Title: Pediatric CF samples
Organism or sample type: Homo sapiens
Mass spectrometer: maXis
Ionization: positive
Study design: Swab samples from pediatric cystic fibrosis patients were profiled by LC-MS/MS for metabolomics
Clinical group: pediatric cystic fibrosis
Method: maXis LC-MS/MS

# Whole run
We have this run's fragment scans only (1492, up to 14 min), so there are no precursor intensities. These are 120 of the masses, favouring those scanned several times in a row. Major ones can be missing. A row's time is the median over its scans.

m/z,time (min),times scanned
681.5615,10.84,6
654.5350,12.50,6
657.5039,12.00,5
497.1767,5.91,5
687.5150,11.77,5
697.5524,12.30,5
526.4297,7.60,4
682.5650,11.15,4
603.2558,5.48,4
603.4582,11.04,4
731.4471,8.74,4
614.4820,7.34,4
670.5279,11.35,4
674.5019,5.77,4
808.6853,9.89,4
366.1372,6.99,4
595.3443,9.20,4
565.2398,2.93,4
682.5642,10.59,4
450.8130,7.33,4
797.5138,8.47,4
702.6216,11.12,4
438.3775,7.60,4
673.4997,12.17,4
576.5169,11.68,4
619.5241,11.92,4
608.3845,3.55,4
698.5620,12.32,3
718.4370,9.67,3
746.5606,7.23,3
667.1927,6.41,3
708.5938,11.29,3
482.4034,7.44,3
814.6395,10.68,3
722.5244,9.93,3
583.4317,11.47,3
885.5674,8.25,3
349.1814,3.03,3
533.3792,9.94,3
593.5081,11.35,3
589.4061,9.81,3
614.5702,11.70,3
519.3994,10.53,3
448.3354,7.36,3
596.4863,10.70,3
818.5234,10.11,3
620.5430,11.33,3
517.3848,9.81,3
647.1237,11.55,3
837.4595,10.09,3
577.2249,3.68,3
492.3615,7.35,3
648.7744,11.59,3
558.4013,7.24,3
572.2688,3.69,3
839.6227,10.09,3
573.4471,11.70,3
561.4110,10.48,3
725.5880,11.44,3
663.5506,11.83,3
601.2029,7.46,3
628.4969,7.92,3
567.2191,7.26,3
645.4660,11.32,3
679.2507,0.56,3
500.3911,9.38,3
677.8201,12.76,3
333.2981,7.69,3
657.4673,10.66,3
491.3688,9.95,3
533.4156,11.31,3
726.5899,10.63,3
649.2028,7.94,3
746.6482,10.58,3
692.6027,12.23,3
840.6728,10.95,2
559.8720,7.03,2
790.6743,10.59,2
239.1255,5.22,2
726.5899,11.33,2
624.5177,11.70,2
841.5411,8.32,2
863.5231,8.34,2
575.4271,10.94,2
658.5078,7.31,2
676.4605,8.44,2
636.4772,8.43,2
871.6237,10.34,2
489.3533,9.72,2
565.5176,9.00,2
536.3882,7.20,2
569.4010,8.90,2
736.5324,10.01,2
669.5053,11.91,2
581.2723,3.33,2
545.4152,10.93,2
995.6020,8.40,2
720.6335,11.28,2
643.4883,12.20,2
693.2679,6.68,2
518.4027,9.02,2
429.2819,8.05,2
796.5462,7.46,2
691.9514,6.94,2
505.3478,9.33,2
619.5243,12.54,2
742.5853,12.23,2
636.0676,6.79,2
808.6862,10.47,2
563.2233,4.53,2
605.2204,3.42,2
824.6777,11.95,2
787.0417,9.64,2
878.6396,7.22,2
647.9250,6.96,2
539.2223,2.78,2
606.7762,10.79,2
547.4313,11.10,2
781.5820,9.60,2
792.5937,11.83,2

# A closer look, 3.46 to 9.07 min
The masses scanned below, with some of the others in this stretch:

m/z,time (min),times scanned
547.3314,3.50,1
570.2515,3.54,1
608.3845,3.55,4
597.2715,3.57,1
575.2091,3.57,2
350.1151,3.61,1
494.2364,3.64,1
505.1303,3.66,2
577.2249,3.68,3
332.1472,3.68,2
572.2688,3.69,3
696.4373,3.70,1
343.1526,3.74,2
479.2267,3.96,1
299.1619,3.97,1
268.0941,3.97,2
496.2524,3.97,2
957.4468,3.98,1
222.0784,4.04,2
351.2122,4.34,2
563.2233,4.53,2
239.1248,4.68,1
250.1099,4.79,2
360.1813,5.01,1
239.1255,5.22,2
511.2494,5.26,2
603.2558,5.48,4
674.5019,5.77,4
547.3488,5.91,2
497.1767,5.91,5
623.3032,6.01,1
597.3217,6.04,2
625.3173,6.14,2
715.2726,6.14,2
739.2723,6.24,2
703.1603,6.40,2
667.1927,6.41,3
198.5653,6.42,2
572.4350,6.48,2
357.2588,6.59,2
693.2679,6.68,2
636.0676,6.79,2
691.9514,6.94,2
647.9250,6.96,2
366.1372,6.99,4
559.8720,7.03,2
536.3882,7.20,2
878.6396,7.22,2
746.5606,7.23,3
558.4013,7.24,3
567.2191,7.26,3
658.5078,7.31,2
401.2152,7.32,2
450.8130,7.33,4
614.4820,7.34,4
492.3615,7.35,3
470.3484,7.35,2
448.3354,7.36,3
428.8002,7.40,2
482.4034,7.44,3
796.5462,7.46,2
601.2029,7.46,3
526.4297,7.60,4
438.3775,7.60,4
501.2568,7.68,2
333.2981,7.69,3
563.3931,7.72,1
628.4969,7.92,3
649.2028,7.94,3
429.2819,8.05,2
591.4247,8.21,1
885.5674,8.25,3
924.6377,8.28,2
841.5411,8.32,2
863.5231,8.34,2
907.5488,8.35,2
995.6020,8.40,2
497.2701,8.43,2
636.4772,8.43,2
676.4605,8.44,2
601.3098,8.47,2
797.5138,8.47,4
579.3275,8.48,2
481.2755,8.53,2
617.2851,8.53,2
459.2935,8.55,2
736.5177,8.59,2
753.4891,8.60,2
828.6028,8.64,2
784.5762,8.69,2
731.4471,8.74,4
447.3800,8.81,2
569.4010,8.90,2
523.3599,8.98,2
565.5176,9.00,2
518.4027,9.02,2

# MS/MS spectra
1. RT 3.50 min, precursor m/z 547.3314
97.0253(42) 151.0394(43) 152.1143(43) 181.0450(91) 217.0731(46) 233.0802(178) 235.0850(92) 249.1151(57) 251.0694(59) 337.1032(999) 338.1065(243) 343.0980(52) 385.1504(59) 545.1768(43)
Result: Best ion formula, uncertain: C24H51O13+. This ion alone may not settle the call. Much of the strong signal is not assigned to this ion.

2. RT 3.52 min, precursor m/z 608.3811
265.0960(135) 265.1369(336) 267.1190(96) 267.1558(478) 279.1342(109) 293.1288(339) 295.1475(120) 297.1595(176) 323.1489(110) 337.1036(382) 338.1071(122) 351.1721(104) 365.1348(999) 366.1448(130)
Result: Best ion formula, uncertain: C26H58NO14+. This scan alone may not settle the call. Much of the strong signal is not assigned to this ion.

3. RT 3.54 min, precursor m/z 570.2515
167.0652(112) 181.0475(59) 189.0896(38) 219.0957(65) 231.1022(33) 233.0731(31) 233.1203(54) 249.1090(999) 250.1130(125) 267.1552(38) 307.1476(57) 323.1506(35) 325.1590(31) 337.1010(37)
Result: C27H40NO12+; most likely C27H36O12 as [M+NH4]+. No structure assigned. Much of the strong signal is not assigned to this ion.

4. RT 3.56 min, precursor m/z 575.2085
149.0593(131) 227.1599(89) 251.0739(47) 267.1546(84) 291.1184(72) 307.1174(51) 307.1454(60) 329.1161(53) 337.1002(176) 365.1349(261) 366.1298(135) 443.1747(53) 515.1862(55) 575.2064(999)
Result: Appears at about the same time as scan 3, and together they fit one molecule, C27H36O12, as [M+NH4]+ there and [M+Na]+ here. The ion is then C27H36NaO12+.
Structure candidates for C27H36O12 [M+Na]+, most likely first: Lyoniside, COc1cc(C2c3c(cc(OC)c(O)c3OC)CC(CO)C2COC2OCC(O)C(O)C2O)cc(OC)c1O 11% | something else 89%
Assigned peaks: 149.0593 C9H9O2+ | 227.1599 C11H24NaO3+ | 251.0739 C7H16NaO8+ | 267.1546 C13H24NaO4+ | 291.1184 C14H20NaO5+ | 307.1174 C16H19O6+ | 365.1349 C20H22NaO5+ | 366.1298 C18H22O8+• | 515.1862 C25H32NaO10+ (C2H4O2 lost) | 575.2064 C27H36NaO12+ (precursor)

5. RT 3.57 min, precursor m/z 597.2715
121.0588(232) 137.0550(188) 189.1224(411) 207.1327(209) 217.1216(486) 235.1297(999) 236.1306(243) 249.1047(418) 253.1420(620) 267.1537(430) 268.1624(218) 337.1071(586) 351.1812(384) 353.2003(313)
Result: Composition C26H45O15+; not identified further. This scan alone may not settle the call. Much of the strong signal is not assigned to this ion.

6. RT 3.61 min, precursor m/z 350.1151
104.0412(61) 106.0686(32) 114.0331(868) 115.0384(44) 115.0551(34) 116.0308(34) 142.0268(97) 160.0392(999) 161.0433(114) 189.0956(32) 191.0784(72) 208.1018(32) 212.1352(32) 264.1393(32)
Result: C16H20N3O4S+; most likely C16H19N3O4S as [M+H]+. No structure assigned. (p = 0.93).
Assigned peaks: 160.0392 C9H6NO2+

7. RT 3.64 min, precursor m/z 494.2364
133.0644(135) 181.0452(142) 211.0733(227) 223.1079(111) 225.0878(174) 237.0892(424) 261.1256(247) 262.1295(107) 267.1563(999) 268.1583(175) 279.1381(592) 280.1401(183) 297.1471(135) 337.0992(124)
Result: Composition C25H36NO9+; not identified further. This scan alone may not settle the call. Much of the strong signal is not assigned to this ion.

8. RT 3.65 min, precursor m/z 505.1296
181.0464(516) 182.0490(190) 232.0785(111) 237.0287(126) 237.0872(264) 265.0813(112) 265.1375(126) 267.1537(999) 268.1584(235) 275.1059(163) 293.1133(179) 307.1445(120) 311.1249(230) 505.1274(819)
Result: Best ion formula, uncertain: C22H26NaO12+. This scan alone may not settle the call.

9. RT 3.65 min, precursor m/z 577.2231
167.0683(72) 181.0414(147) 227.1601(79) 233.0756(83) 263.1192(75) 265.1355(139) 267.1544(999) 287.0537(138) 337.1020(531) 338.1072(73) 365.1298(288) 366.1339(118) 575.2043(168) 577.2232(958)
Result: Best ion formula, uncertain: C27H38NaO12+. This ion alone may not settle the call.

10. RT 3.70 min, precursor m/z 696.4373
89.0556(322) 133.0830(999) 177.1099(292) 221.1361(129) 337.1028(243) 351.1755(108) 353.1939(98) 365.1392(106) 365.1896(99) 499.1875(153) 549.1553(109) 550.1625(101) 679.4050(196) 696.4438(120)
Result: Composition C30H66NO16+; not identified further. This scan alone may not settle the call. Much of the strong signal is not assigned to this ion.

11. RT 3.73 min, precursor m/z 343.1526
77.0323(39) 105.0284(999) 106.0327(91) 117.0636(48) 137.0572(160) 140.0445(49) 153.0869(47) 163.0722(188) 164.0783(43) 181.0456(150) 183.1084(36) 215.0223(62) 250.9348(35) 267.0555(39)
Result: Best ion formula, uncertain: C20H23O5+. Much of the strong signal is not assigned to this ion.

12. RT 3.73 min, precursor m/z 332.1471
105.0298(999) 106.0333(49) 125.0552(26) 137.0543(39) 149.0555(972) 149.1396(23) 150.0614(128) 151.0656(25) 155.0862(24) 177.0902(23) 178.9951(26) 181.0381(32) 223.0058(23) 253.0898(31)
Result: Best ion formula, uncertain: C18H22NO5+. This scan alone may not settle the call. Much of the strong signal is not assigned to this ion.

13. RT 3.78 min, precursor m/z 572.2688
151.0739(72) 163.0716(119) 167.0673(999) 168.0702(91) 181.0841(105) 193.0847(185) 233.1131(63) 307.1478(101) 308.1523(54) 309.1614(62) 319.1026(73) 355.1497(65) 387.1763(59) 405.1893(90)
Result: Composition C27H42NO12+; not identified further. This scan alone may not settle the call. Much of the strong signal is not assigned to this ion.

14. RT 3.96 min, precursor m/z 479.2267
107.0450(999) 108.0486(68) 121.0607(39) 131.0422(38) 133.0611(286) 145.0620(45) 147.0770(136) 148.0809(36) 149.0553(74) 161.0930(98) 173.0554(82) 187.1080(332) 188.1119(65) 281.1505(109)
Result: Composition C25H35O9+; not identified further. This scan alone may not settle the call. Much of the strong signal is not assigned to this ion.

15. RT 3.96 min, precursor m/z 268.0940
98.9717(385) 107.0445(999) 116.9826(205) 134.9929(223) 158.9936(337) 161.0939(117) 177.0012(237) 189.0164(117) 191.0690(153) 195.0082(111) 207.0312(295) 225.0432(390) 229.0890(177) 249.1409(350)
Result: Unknown.

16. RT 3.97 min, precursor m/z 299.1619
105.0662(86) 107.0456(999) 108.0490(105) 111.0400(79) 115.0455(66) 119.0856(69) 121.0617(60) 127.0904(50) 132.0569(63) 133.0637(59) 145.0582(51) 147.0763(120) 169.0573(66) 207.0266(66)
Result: Composition C19H23O3+; not identified further. This scan alone may not settle the call. Much of the strong signal is not assigned to this ion.

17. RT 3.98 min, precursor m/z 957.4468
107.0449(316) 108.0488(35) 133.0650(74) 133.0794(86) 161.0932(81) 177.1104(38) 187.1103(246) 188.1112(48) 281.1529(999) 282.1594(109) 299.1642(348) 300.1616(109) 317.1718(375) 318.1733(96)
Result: Composition C50H69O18+; not identified further. (p = 0.94).
Assigned peaks: 133.0650 C9H9O+ | 187.1103 C13H15O+ | 281.1529 C19H21O2+ | 282.1594 C19H22O2+• | 299.1642 C19H23O3+

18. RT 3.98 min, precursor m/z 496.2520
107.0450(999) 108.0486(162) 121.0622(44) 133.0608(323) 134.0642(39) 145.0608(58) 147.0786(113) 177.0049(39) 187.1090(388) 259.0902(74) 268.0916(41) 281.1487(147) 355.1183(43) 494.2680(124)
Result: Composition C25H38NO9+; not identified further. This scan alone may not settle the call. Much of the strong signal is not assigned to this ion.

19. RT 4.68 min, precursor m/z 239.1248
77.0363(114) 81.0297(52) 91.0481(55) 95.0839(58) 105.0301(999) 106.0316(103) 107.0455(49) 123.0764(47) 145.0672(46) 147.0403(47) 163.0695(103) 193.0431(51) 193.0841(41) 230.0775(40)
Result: Best ion formula, uncertain: C11H20NaO4+. This spectrum alone may not be enough to confirm it. (p = 0.52).
Assigned peaks: 105.0301 C5H6NaO+ | 107.0455 C5H8NaO+

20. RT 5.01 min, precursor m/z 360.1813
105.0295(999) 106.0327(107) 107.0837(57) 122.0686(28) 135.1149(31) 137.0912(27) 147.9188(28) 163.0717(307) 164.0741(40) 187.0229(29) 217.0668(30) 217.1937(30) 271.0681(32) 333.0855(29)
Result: Best ion formula, uncertain: C20H26NO5+. This scan alone may not settle the call. Much of the strong signal is not assigned to this ion.

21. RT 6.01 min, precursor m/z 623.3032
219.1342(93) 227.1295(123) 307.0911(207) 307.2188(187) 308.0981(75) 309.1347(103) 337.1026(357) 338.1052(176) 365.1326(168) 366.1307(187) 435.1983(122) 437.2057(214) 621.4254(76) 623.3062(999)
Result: Unknown.

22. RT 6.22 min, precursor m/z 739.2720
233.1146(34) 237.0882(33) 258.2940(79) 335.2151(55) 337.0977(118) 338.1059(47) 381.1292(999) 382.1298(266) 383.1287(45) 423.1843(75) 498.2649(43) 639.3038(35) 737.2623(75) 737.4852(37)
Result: Composition C40H44NaO12+; not identified further. (p = 0.95).
Assigned peaks: 381.1292 C20H22NaO6+ | 383.1287 C16H24NaO9+

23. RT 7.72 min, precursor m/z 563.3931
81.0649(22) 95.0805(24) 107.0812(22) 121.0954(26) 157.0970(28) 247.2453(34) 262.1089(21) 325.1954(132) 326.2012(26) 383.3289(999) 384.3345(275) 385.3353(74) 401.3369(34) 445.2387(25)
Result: C33H55O7+; most likely C33H54O7 as [M+H]+. No structure assigned. (p = 0.92). Class: Steroids and steroid derivatives.
Assigned peaks: 383.3289 C27H43O+

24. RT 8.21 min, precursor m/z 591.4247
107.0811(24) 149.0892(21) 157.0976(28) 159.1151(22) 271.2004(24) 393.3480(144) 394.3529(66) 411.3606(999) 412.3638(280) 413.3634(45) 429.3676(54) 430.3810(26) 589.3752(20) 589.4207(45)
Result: C35H59O7+; most likely C35H58O7 as [M+H]+. No structure assigned. (p = 0.92).
Structure candidates for C35H58O7 [M+H]+, most likely first: CCC(CCC(C)C1CCC2C3C(=O)C=C4CC(OC5OC(CO)C(O)C(O)C5O)CCC4(C)C3CCC12C)C(C)C 47% | something else 53%
Assigned peaks: 411.3606 C29H47O+

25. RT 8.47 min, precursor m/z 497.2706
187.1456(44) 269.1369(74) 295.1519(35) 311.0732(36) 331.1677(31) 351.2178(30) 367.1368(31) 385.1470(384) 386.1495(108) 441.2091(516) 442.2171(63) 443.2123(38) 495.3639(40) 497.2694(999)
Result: Best ion formula, uncertain: C24H42NaO9+. (p = 0.60).
Assigned peaks: 269.1369 C14H21O5+ | 311.0732 C12H16NaO8+ | 367.1368 C16H24NaO8+ | 385.1470 C16H26NaO9+ | 441.2091 C20H34NaO9+ (C4H8 lost) | 497.2694 C24H42NaO9+ (precursor)

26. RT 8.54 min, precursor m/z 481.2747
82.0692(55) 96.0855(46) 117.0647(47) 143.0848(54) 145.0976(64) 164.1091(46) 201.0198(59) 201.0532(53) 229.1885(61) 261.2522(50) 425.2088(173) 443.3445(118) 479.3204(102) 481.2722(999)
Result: By mass alone: 143.0848 C11H11+, 117.0647 C4H9N2O2+.

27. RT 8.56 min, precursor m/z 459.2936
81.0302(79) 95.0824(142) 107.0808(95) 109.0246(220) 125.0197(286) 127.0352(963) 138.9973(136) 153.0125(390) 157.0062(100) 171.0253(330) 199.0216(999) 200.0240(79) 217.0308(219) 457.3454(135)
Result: Best ion formula, uncertain: C24H43O8+. This scan alone may not settle the call. Much of the strong signal is not assigned to this ion.

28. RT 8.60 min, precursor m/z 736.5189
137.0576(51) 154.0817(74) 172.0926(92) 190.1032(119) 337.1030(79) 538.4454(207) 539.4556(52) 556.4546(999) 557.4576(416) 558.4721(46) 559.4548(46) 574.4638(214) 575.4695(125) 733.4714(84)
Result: C38H74NO12+; most likely C38H73NO12 as [M+H]+. No structure assigned. (p = 0.78).
Structure candidates for C38H73NO12 [M+H]+, most likely first: CCCCCCCCCCCCCCCCCCCCCCC(O)C(=O)NC(COC1OC(CO)C(O)C(O)C1O)C(O)C(O)CCCC(=O)O (in silico) 13% | something else 87%
Assigned peaks: 538.4454 C32H60NO5+ | 556.4546 C32H62NO6+ | 558.4721 C32H64NO6+ | 559.4548 C32H63O7+ | 574.4638 C32H64NO7+

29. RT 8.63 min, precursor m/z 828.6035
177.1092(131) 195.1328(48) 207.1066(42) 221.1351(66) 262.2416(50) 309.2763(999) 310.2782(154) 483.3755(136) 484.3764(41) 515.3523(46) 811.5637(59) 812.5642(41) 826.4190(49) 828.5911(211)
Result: Tentatively CCCCCCCCC=CCCCCCCCC(=O)OCCOCCOCCOCCOCCOCCOCCOCCOCCOCCOCCOCCO or a related isomer (C42H82O14, [M+NH4]+). This scan alone may not settle the call. (p = 0.51).
Assigned peaks: 309.2763 C20H37O2+

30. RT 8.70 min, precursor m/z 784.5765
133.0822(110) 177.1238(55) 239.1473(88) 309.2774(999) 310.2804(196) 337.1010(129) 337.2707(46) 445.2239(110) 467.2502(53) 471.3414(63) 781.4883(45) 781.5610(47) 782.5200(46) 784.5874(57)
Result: C40H82NO13+; most likely C40H78O13 as [M+NH4]+. No structure assigned. This scan alone may not settle the call. (p = 0.78).
Structure candidates for C40H78O13 [M+NH4]+, most likely first: CCCCCCCCC=CCCCCCCCC(=O)OCCOCCOCCOCCOCCOCCOCCOCCOCCOCCOCCO (in silico) 13% | something else 87%
Assigned peaks: 239.1473 C10H23O6+ | 309.2774 C20H37O2+

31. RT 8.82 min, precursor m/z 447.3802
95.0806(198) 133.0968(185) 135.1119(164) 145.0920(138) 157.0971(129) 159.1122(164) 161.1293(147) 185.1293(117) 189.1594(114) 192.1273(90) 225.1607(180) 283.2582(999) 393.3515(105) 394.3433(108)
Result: Best ion formula, uncertain: C29H51O3+. This scan alone may not settle the call. Much of the strong signal is not assigned to this ion.

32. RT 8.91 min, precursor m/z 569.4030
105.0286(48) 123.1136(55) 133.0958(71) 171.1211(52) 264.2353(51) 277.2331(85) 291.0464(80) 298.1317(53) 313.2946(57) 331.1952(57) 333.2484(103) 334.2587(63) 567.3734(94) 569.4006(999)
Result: Best ion formula, uncertain: C30H58NaO8+. This ion alone may not settle the call.

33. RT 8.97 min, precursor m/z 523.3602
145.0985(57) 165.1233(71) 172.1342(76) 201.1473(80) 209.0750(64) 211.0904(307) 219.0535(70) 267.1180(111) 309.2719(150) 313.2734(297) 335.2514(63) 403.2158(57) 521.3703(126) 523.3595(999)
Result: Best ion formula, uncertain: C28H52NaO7+. This scan alone may not settle the call.

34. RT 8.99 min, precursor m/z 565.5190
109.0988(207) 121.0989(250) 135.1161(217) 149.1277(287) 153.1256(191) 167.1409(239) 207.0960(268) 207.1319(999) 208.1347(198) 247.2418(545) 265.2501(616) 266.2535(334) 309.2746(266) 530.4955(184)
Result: Best ion formula, uncertain: C36H69O4+. This scan alone may not settle the call. Much of the strong signal is not assigned to this ion.

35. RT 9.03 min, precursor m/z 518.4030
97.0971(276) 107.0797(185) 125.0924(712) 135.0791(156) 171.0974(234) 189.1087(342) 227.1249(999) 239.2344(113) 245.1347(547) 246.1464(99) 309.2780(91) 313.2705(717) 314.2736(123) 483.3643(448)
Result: Composition C28H56NO7+; not identified further. This scan alone may not settle the call. Much of the strong signal is not assigned to this ion.

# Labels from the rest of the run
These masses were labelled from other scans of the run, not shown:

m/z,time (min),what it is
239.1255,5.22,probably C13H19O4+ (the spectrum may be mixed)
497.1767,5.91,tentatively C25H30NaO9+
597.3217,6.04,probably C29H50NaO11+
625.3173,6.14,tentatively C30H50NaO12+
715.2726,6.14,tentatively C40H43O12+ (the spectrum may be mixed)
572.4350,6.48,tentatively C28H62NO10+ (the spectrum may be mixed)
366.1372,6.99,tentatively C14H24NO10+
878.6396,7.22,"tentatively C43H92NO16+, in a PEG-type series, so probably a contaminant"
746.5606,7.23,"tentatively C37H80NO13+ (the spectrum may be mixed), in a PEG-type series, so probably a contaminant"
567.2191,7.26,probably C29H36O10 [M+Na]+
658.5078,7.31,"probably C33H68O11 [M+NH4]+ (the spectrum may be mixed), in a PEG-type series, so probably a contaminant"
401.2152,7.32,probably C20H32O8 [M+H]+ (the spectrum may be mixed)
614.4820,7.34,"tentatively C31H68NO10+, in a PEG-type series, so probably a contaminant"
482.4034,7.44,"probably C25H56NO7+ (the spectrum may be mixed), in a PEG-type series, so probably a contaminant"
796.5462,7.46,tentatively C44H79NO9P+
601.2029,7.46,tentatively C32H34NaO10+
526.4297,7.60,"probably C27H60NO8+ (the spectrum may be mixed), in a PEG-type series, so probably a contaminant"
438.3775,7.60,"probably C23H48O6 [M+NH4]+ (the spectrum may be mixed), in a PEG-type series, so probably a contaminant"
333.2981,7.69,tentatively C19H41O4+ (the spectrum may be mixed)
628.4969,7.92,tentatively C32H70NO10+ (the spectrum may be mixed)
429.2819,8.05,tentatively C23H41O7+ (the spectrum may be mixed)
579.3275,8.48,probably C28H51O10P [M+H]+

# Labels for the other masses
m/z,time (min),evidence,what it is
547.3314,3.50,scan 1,tentatively C24H51O13+ (the spectrum may be mixed)
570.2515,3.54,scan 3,probably C27H36O12 [M+NH4]+ (the spectrum may be mixed)
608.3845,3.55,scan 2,tentatively C26H58NO14+ (the spectrum may be mixed)
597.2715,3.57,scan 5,probably C26H45O15+ (the spectrum may be mixed)
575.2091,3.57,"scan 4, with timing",probably [M+Na]+ of the molecule that gives 570.2515 (C27H36O12)
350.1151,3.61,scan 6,probably C16H19N3O4S [M+H]+
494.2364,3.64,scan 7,probably C25H36NO9+ (the spectrum may be mixed)
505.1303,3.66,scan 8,tentatively C22H26NaO12+
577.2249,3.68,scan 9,tentatively C27H38NaO12+
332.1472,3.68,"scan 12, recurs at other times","tentatively C18H22NO5+ (the spectrum may be mixed) (perhaps background, or a peak's tail)"
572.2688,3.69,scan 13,probably C27H42NO12+ (the spectrum may be mixed)
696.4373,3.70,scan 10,probably C30H66NO16+ (the spectrum may be mixed)
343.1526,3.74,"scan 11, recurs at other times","tentatively C20H23O5+ (the spectrum may be mixed) (perhaps background, or a peak's tail)"
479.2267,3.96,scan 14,probably C25H35O9+ (the spectrum may be mixed)
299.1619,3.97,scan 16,probably C19H23O3+ (the spectrum may be mixed)
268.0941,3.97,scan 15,unlabelled
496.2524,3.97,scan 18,probably C25H38NO9+ (the spectrum may be mixed)
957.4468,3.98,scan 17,C50H69O18+
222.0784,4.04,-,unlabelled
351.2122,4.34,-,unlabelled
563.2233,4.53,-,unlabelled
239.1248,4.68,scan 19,tentatively C11H20NaO4+
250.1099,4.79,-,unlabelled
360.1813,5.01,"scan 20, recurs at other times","tentatively C20H26NO5+ (the spectrum may be mixed) (perhaps background, or a peak's tail)"
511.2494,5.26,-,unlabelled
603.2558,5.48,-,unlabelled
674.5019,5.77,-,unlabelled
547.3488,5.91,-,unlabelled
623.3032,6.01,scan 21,unlabelled
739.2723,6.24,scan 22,C40H44NaO12+
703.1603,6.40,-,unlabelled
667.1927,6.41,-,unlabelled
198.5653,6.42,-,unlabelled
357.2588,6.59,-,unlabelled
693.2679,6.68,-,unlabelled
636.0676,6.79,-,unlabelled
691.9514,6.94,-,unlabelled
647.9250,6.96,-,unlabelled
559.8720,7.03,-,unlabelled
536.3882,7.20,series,"likely an ethoxylated polymer, in a series 44.026 Da apart in neutral mass"
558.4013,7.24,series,"likely an ethoxylated polymer, in a series 44.026 Da apart in neutral mass"
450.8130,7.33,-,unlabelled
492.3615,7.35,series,"likely an ethoxylated polymer, in a series 44.026 Da apart in neutral mass"
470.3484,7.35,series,"likely an ethoxylated polymer, in a series 44.026 Da apart in neutral mass"
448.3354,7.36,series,"likely an ethoxylated polymer, in a series 44.026 Da apart in neutral mass"
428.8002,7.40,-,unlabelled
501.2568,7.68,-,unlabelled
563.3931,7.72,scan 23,probably C33H54O7 [M+H]+
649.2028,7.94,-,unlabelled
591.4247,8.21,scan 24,probably C35H58O7 [M+H]+
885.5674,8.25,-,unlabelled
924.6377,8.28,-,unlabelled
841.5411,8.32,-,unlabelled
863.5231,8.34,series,"likely an ethoxylated polymer, in a series 44.026 Da apart in neutral mass"
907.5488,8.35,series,"likely an ethoxylated polymer, in a series 44.026 Da apart in neutral mass"
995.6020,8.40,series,"likely an ethoxylated polymer, in a series 44.026 Da apart in neutral mass"
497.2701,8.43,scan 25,tentatively C24H42NaO9+
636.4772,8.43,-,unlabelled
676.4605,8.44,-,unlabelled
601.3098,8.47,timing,probably [M+Na]+ of the molecule that gives 579.3275 (C28H51O10P)
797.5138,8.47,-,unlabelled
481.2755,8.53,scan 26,unlabelled
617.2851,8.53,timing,probably [M+K]+ of the molecule that gives 579.3275 (C28H51O10P)
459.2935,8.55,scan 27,tentatively C24H43O8+ (the spectrum may be mixed)
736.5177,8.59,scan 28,probably C38H73NO12 [M+H]+
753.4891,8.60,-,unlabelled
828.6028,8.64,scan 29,"tentatively CCCCCCCCC=CCCCCCCCC(=O)OCCOCCOCCOCCOCCOCCOCCOCCOCCOCCOCCOCCO or an isomer, C42H82O14 [M+NH4]+, usually a lab contaminant"
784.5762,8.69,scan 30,probably C40H78O13 [M+NH4]+
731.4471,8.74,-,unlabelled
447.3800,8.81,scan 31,tentatively C29H51O3+ (the spectrum may be mixed)
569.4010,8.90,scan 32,tentatively C30H58NaO8+
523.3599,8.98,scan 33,tentatively C28H52NaO7+
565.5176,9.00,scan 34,tentatively C36H69O4+ (the spectrum may be mixed)
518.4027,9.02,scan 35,probably C28H56NO7+ (the spectrum may be mixed)

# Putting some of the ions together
- At 3.54 min, 2 masses probably come from one molecule, C27H36O12: 570.2515 [M+NH4]+ and 575.2091 [M+Na]+.
- At 8.48 min, 3 masses probably come from one molecule, C28H51O10P: 579.3275 [M+H]+, 601.3098 [M+Na]+ and 617.2851 [M+K]+.